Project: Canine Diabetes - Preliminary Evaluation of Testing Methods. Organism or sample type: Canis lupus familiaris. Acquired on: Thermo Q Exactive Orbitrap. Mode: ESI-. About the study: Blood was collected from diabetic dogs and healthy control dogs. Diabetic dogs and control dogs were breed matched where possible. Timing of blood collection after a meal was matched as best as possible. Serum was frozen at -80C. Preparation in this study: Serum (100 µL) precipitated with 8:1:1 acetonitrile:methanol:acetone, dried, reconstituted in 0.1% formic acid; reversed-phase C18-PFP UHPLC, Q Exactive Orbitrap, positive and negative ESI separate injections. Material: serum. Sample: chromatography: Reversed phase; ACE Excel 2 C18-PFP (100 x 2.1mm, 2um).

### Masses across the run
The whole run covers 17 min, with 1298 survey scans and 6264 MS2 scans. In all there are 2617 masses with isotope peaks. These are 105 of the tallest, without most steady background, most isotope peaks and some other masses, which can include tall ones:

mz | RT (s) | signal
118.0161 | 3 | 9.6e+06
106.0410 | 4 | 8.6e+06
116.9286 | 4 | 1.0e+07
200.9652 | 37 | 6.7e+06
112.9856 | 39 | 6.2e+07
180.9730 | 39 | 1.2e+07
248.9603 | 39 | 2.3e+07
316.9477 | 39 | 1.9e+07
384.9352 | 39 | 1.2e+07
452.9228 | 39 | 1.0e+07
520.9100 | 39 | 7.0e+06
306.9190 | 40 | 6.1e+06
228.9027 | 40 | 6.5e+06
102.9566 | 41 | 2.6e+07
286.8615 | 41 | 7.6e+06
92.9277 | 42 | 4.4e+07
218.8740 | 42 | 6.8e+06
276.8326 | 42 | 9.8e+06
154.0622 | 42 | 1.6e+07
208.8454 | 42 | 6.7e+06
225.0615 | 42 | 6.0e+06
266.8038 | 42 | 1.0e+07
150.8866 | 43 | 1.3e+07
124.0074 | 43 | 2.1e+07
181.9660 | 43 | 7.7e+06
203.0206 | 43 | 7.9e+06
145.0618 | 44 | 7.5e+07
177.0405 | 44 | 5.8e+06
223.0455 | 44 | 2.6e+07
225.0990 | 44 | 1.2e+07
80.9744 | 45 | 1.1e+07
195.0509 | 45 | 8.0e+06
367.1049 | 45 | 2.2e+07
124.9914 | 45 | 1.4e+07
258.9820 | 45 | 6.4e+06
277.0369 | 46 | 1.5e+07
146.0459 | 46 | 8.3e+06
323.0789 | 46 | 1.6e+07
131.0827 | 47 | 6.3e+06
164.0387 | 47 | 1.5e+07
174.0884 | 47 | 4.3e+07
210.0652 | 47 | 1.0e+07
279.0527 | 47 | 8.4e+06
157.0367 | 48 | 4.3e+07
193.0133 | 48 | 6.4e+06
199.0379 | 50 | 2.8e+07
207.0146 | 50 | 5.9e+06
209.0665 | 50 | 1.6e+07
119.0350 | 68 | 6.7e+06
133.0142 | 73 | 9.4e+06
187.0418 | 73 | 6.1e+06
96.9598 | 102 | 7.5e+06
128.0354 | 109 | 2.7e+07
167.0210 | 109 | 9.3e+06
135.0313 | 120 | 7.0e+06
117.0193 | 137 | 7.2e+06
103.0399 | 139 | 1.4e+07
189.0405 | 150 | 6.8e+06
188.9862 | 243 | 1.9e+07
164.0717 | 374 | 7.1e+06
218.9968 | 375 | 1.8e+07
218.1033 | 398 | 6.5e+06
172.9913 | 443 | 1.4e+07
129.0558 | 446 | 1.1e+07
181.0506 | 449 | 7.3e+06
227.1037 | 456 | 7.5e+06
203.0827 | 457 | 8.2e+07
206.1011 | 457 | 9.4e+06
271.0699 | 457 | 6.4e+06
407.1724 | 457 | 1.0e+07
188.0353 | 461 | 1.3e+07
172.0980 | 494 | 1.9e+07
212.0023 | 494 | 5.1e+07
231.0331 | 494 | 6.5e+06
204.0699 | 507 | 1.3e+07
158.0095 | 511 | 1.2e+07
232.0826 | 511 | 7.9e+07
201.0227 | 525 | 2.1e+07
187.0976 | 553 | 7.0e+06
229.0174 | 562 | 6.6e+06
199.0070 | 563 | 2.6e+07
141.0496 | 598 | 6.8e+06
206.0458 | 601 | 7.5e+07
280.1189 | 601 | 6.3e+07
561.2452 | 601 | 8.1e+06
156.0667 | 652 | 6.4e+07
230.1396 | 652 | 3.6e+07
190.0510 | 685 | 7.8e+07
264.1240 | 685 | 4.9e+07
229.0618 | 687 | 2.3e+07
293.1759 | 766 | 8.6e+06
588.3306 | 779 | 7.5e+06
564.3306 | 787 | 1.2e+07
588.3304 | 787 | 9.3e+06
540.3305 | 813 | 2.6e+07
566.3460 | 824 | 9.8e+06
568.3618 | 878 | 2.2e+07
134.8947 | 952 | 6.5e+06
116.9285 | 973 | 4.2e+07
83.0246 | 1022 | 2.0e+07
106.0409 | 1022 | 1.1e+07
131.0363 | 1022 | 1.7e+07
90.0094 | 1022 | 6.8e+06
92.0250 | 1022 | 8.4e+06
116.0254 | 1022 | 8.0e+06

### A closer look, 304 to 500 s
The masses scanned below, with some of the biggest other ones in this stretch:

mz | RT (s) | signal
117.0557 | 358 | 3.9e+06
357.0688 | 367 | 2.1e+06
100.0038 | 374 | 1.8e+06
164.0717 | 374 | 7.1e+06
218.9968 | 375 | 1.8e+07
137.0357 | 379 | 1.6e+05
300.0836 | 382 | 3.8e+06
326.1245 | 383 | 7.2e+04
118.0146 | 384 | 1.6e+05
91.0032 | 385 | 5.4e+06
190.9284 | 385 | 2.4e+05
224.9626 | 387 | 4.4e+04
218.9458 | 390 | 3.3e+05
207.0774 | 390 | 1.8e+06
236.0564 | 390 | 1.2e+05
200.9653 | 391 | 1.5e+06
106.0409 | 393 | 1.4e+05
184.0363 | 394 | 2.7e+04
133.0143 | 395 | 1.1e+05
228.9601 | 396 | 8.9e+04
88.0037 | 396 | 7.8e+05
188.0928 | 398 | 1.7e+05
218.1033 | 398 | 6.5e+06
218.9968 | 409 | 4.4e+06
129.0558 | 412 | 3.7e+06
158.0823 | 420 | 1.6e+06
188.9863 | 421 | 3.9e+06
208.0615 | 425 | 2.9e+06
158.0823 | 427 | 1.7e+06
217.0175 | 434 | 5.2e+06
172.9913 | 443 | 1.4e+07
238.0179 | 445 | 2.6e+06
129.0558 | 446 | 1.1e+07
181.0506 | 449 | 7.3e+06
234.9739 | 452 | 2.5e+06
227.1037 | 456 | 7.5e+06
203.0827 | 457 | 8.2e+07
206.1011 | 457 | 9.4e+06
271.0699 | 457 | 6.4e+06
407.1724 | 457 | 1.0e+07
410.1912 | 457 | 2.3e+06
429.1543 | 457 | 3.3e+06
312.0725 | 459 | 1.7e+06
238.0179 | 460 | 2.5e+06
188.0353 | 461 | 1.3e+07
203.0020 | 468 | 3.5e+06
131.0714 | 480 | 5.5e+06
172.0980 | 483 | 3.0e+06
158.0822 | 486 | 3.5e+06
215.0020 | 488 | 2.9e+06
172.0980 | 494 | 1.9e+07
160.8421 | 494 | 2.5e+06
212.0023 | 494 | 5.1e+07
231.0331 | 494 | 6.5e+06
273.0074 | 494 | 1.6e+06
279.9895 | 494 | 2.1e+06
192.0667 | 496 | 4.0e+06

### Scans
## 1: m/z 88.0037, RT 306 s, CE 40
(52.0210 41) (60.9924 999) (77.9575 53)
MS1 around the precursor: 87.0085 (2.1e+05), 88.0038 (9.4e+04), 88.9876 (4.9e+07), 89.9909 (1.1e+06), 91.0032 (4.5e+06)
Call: Best ion formula, uncertain: C2H2NO3-. Estimated probability 0.54.
Assigned peaks:
- 60.9924: CHO3- (loss of HCN)

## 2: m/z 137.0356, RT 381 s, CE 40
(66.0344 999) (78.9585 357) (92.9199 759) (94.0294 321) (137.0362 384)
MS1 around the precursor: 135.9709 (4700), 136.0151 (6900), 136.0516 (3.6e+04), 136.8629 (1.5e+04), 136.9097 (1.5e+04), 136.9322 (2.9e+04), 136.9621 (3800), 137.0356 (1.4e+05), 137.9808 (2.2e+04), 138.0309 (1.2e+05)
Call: Ion formula C6H5N2O2-; adduct and structure open. Estimated probability 0.98.
Assigned peaks:
- 137.0362: precursor
- 94.0294: C5H4NO- (loss of HNCO)
- 66.0344: C4H4N- (loss of C2HNO2)

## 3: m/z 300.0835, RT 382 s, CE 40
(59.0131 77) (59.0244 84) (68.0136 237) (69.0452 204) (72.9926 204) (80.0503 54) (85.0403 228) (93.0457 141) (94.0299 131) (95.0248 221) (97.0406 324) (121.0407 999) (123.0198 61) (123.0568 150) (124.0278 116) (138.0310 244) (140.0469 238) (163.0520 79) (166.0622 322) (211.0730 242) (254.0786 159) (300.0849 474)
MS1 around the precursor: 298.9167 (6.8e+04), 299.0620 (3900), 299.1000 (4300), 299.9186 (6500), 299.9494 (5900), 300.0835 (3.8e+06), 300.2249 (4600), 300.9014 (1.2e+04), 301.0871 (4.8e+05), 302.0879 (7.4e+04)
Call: Ion formula C11H14N3O7-; adduct and structure open. Estimated probability 0.97.
Assigned peaks:
- 300.0849: precursor
- 254.0786: C10H12N3O5- (loss of CH2O2)
- 211.0730: C9H11N2O4- (loss of C2H3NO3)
- 166.0622: C7H8N3O2-
- 163.0520: C8H7N2O2-
- 140.0469: C5H6N3O2-
- 138.0310: C5H4N3O2-
- 124.0278: C5H4N2O2-•
- 123.0568: C6H7N2O-
- 123.0198: C5H3N2O2-
- 121.0407: C6H5N2O-
- 97.0406: C4H5N2O-
- 95.0248: C4H3N2O-
- 94.0299: C5H4NO-
- 93.0457: C5H5N2-
- 85.0403: C3H5N2O-
- 80.0503: C5H6N-
- 72.9926: C2HO3-
- 69.0452: C3H5N2-
- 68.0136: C3H2NO-
- 59.0131: C2H3O2-

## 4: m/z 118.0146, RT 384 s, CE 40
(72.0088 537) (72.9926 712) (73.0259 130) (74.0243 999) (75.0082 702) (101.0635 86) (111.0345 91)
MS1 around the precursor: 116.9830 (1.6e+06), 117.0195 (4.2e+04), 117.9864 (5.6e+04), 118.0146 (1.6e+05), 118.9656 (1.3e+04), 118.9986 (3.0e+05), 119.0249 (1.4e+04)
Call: Ion formula C3H4NO4-; adduct and structure open. Estimated probability 1.00.
Assigned peaks:
- 75.0082: C2H3O3- (loss of HNCO)
- 74.0243: C2H4NO2- (loss of CO2)
- 72.9926: C2HO3- (loss of CH3NO)
- 72.0088: C2H2NO2- (loss of CH2O2)

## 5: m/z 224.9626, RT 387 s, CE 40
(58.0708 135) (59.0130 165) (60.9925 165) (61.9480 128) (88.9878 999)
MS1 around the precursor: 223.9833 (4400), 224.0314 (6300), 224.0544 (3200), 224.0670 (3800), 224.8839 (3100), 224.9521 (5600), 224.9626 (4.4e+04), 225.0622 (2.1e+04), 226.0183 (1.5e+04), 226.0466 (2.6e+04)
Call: Ranked ion formulas (unconfirmed): C6H6ClO5S- 0.13.

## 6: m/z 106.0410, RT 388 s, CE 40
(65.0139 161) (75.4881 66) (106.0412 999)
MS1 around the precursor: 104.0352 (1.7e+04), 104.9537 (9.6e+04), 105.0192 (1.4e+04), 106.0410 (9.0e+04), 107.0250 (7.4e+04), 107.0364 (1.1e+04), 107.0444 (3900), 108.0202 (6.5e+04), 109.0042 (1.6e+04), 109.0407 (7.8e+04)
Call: Ion C5H4N3-, likely [M-H]- of C5H5N3; structure open. This scan alone may not settle the call. Estimated probability 0.89.
Assigned peaks:
- 106.0412: precursor
- 65.0139: C3HN2- (loss of C2H3N)

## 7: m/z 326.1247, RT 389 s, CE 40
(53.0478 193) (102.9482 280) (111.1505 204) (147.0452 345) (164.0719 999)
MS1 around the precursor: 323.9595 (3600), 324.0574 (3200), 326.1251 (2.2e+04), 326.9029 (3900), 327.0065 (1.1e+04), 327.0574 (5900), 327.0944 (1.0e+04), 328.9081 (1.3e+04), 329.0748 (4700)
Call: Best ion formula, uncertain: C15H20NO7-. Estimated probability 0.89.
Candidates for C15H21NO7 [M-H]-, with the chance of each:
- O=c1cc2c(c(OC3OC(CO)C(O)C(O)C3O)[nH]1)CCCC2 (14%)
- OCC(=Cc1ccc(O)cc1)NC1OC(CO)C(O)C(O)C1O (8%)
- O=c1[nH]c(OC2OC(CO)C(O)C(O)C2O)cc2c1CCCC2 (6%)
- O=c1cc(OC2OC(CO)C(O)C(O)C2O)[nH]c2c1CCCC2 (5%)
- O=c1cc(OC2OC(CO)C(O)C(O)C2O)c2c([nH]1)CCCC2 (4%)
- other (63%)
Assigned peaks:
- 164.0719: C9H10NO2-
- 147.0452: C9H7O2-

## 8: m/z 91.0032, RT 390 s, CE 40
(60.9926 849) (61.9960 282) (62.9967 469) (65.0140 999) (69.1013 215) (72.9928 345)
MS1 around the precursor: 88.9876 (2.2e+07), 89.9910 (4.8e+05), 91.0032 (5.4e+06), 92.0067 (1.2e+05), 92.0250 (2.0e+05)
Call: Neutral losses: H2O to 72.9928, CH2O to 60.9926.

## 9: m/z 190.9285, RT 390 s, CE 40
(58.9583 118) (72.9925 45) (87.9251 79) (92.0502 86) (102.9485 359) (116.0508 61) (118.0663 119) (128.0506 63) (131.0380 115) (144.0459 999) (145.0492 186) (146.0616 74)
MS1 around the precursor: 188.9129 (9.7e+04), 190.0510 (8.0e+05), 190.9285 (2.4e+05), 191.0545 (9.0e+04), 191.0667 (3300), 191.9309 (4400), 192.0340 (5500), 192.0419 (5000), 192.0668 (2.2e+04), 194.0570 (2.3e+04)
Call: Likely inorganic or metal-containing ion. This scan alone may not settle the call. Estimated probability 0.78.

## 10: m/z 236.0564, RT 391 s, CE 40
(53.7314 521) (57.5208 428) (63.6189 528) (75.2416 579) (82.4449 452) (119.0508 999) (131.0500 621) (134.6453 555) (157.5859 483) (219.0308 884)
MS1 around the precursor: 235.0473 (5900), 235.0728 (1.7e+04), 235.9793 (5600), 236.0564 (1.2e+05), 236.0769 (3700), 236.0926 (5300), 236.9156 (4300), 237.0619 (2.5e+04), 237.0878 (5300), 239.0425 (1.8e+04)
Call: Ion formula C11H10NO5-; adduct and structure open. Much of the strong signal is not assigned to this ion.

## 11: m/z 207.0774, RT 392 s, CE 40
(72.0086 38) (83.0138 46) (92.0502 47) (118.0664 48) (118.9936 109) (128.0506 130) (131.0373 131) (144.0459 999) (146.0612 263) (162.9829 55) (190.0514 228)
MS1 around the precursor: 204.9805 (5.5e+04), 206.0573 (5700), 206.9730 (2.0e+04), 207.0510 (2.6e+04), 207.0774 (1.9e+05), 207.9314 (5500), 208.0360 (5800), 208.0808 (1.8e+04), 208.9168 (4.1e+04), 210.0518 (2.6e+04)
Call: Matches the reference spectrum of Kynurenine. Formula C10H12N2O3, ion [M-H]-, structure Nc1ccccc1C(=O)CC(N)C(=O)O. (Organooxygen compounds).
Assigned peaks:
- 190.0514: C10H8NO3- (loss of NH3)
- 146.0612: C9H8NO- (loss of CH3NO2)
- 144.0459: C9H6NO- (loss of CH5NO2)
- 131.0373: C8H5NO-•
- 128.0506: C9H6N- (loss of CH5NO3)
- 118.0664: C8H8N- (loss of C2H3NO3)
- 92.0502: C6H6N-
- 72.0086: C2H2NO2-

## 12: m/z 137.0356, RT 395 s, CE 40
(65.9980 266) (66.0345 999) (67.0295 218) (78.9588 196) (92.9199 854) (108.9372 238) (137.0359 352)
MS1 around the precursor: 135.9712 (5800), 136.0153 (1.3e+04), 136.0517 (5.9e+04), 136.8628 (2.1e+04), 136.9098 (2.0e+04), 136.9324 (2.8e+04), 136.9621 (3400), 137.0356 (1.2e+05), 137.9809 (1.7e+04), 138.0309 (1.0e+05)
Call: Ion formula C6H5N2O2-; adduct and structure open. Estimated probability 0.98.
Assigned peaks:
- 137.0359: precursor
- 67.0295: C3H3N2- (loss of C3H2O2)
- 66.0345: C4H4N- (loss of C2HNO2)
- 65.9980: C3NO- (loss of C3H5NO)

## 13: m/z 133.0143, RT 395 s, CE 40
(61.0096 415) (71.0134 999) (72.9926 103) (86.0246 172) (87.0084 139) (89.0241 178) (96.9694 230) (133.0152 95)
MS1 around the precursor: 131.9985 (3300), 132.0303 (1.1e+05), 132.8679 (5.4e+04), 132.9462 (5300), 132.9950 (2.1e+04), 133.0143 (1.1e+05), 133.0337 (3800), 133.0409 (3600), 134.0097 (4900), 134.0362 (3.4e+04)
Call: Ion formula C4H5O5-; adduct and structure open. Estimated probability 1.00.
Assigned peaks:
- 133.0152: precursor
- 89.0241: C3H5O3- (loss of CO2)
- 87.0084: C3H3O3- (loss of CH2O2)
- 72.9926: C2HO3- (loss of C2H4O2)
- 71.0134: C3H3O2- (loss of CH2O3)

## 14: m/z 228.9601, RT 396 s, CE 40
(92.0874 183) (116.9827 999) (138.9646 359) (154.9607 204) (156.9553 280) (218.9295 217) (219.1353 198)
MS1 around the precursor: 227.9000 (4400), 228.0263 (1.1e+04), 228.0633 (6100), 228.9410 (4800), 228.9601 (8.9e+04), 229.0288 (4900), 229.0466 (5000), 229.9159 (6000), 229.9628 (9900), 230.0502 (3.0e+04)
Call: Likely inorganic or metal-containing ion. Estimated probability 0.80.

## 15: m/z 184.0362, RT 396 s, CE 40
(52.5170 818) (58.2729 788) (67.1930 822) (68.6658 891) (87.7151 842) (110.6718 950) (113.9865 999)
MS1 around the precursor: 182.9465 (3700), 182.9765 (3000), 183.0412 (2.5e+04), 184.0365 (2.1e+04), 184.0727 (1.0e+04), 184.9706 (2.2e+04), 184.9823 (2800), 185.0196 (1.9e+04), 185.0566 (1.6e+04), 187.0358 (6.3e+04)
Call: Best ion formula, uncertain: C6H6N3O4-. Another ion of the same compound would help confirm this. Much of the strong signal is not assigned to this ion.

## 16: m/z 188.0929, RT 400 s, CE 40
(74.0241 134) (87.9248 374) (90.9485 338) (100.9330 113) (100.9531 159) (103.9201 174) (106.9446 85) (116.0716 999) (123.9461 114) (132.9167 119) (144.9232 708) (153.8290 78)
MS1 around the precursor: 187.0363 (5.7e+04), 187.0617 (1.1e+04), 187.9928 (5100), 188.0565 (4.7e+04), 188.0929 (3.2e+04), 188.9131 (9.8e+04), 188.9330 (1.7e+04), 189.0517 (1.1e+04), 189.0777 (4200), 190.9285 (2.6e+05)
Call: Ion formula C8H14NO4-; adduct and structure open. Much of the strong signal is not assigned to this ion. The spectrum may be mixed.

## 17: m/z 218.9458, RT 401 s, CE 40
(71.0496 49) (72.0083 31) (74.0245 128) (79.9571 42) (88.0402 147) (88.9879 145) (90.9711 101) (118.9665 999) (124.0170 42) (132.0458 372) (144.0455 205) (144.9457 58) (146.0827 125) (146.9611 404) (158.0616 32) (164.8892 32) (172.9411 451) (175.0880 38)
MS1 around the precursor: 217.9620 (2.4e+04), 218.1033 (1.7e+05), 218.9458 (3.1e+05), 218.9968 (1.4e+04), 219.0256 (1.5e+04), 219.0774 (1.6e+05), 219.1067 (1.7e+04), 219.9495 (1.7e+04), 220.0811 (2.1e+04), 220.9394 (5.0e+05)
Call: Likely inorganic or metal-containing ion. Estimated probability 0.80.

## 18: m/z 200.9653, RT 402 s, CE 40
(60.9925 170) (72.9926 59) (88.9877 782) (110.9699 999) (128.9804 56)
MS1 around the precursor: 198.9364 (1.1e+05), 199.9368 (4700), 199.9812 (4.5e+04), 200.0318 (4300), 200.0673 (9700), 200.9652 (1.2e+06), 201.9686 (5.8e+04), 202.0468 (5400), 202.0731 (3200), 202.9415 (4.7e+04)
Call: Likely inorganic or metal-containing ion. Estimated probability 0.80.

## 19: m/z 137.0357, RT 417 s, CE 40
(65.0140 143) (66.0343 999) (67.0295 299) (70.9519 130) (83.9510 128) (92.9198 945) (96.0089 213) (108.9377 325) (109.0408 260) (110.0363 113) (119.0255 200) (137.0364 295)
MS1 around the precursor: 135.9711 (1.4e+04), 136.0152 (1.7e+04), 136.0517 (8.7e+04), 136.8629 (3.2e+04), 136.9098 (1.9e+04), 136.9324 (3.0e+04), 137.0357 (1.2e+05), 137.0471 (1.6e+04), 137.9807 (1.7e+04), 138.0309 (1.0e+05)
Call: Ion formula C6H5N2O2-; adduct and structure open. Estimated probability 0.98.
Assigned peaks:
- 137.0364: precursor
- 109.0408: C5H5N2O- (loss of CO)
- 96.0089: C4H2NO2- (loss of C2H3N)
- 67.0295: C3H3N2- (loss of C3H2O2)
- 66.0343: C4H4N- (loss of C2HNO2)
- 65.0140: C3HN2- (loss of C3H4O2)

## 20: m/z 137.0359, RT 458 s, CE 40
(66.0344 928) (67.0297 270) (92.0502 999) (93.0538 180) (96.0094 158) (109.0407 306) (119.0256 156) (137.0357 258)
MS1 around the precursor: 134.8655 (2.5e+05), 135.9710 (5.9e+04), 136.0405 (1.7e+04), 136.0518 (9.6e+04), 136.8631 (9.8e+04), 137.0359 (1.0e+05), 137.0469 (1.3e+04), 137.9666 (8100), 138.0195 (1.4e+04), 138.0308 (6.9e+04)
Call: Best ion formula, uncertain: C6H5N2O2-. Estimated probability 0.74. The spectrum may be mixed.
Assigned peaks:
- 137.0357: precursor
- 109.0407: C5H5N2O- (loss of CO)
- 96.0094: C4H2NO2- (loss of C2H3N)
- 67.0297: C3H3N2- (loss of C3H2O2)
- 66.0344: C4H4N- (loss of C2HNO2)

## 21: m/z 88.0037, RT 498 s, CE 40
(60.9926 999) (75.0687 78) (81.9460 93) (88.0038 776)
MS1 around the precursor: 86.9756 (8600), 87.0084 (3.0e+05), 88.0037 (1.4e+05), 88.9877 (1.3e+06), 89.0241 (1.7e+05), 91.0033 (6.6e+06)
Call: Best ion formula, uncertain: C2H2NO3-. Estimated probability 0.54.
Candidates for C2H3NO3 [M-H]-, with the chance of each:
- Oxamic acid, NC(=O)C(=O)O (37%)
- other (63%)
Assigned peaks:
- 88.0038: precursor
- 60.9926: CHO3- (loss of HCN)

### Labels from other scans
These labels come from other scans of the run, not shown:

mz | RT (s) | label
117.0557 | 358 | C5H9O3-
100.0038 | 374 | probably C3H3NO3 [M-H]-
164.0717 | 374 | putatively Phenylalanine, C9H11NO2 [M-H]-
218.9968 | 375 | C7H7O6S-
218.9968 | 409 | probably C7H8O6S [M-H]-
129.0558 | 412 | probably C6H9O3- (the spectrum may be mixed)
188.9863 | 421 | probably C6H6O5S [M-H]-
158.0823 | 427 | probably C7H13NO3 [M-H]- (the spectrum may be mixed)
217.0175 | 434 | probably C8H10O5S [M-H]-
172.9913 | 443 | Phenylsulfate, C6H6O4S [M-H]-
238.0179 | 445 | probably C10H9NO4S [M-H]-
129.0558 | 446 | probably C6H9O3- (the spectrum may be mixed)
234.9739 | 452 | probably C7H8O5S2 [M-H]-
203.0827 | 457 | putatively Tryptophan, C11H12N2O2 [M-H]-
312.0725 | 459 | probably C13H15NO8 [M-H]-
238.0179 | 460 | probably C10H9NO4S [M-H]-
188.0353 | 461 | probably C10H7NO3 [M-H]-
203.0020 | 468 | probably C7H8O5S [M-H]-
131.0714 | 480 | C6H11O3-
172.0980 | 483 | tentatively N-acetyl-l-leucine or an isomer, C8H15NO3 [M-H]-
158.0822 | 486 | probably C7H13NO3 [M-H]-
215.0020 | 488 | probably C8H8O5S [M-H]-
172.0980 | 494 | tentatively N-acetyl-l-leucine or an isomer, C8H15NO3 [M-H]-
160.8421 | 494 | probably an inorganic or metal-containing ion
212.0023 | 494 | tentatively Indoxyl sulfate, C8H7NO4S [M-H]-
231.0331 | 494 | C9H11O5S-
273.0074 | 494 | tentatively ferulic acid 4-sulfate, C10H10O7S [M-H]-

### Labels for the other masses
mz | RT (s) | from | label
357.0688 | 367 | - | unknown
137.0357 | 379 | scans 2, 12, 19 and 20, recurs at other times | C6H5N2O2- (perhaps background, or a peak's tail)
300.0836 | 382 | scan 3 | C11H14N3O7-
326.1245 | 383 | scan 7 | tentatively C15H20NO7-
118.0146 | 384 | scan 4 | C3H4NO4-
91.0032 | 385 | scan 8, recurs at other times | unknown (perhaps background, or a peak's tail)
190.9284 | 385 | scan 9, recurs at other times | probably an inorganic or metal-containing ion (perhaps background, or a peak's tail)
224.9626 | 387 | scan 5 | unknown
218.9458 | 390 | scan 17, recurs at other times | probably an inorganic or metal-containing ion (perhaps background, or a peak's tail)
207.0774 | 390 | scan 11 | putatively Kynurenine, C10H12N2O3 [M-H]-
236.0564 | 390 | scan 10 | probably C11H10NO5- (the spectrum may be mixed)
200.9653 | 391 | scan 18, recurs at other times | probably an inorganic or metal-containing ion (perhaps background, or a peak's tail)
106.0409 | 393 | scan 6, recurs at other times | probably C5H5N3 [M-H]- (perhaps background, or a peak's tail)
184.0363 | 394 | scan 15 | tentatively C6H6N3O4- (the spectrum may be mixed)
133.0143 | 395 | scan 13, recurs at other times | C4H5O5- (perhaps background, or a peak's tail)
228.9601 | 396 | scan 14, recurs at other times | probably an inorganic or metal-containing ion (perhaps background, or a peak's tail)
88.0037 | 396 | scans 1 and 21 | tentatively C2H2NO3-
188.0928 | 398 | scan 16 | probably C8H14NO4- (the spectrum may be mixed)
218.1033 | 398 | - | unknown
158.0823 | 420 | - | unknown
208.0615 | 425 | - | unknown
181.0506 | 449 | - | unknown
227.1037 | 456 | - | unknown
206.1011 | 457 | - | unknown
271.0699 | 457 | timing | probably [M-H+HCOONa]- of the molecule that gives 203.0827 (putatively Tryptophan)
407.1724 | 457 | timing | probably [2M-H]- of the molecule that gives 203.0827 (putatively Tryptophan)
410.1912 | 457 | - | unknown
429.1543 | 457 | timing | probably [2M+Na-2H]- of the molecule that gives 203.0827 (putatively Tryptophan)
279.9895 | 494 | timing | probably [M-H+HCOONa]- of the molecule that gives 212.0023 (tentatively Indoxyl sulfate)
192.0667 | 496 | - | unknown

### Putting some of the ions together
- At 457 s, 4 masses probably come from one molecule, putatively Tryptophan (C11H12N2O2): 203.0827 [M-H]-, 271.0699 [M-H+HCOONa]-, 407.1724 [2M-H]- and 429.1543 [2M+Na-2H]-.
- At 494 s, 2 masses probably come from one molecule, tentatively Indoxyl sulfate (C8H7NO4S): 212.0023 [M-H]- and 279.9895 [M-H+HCOONa]-.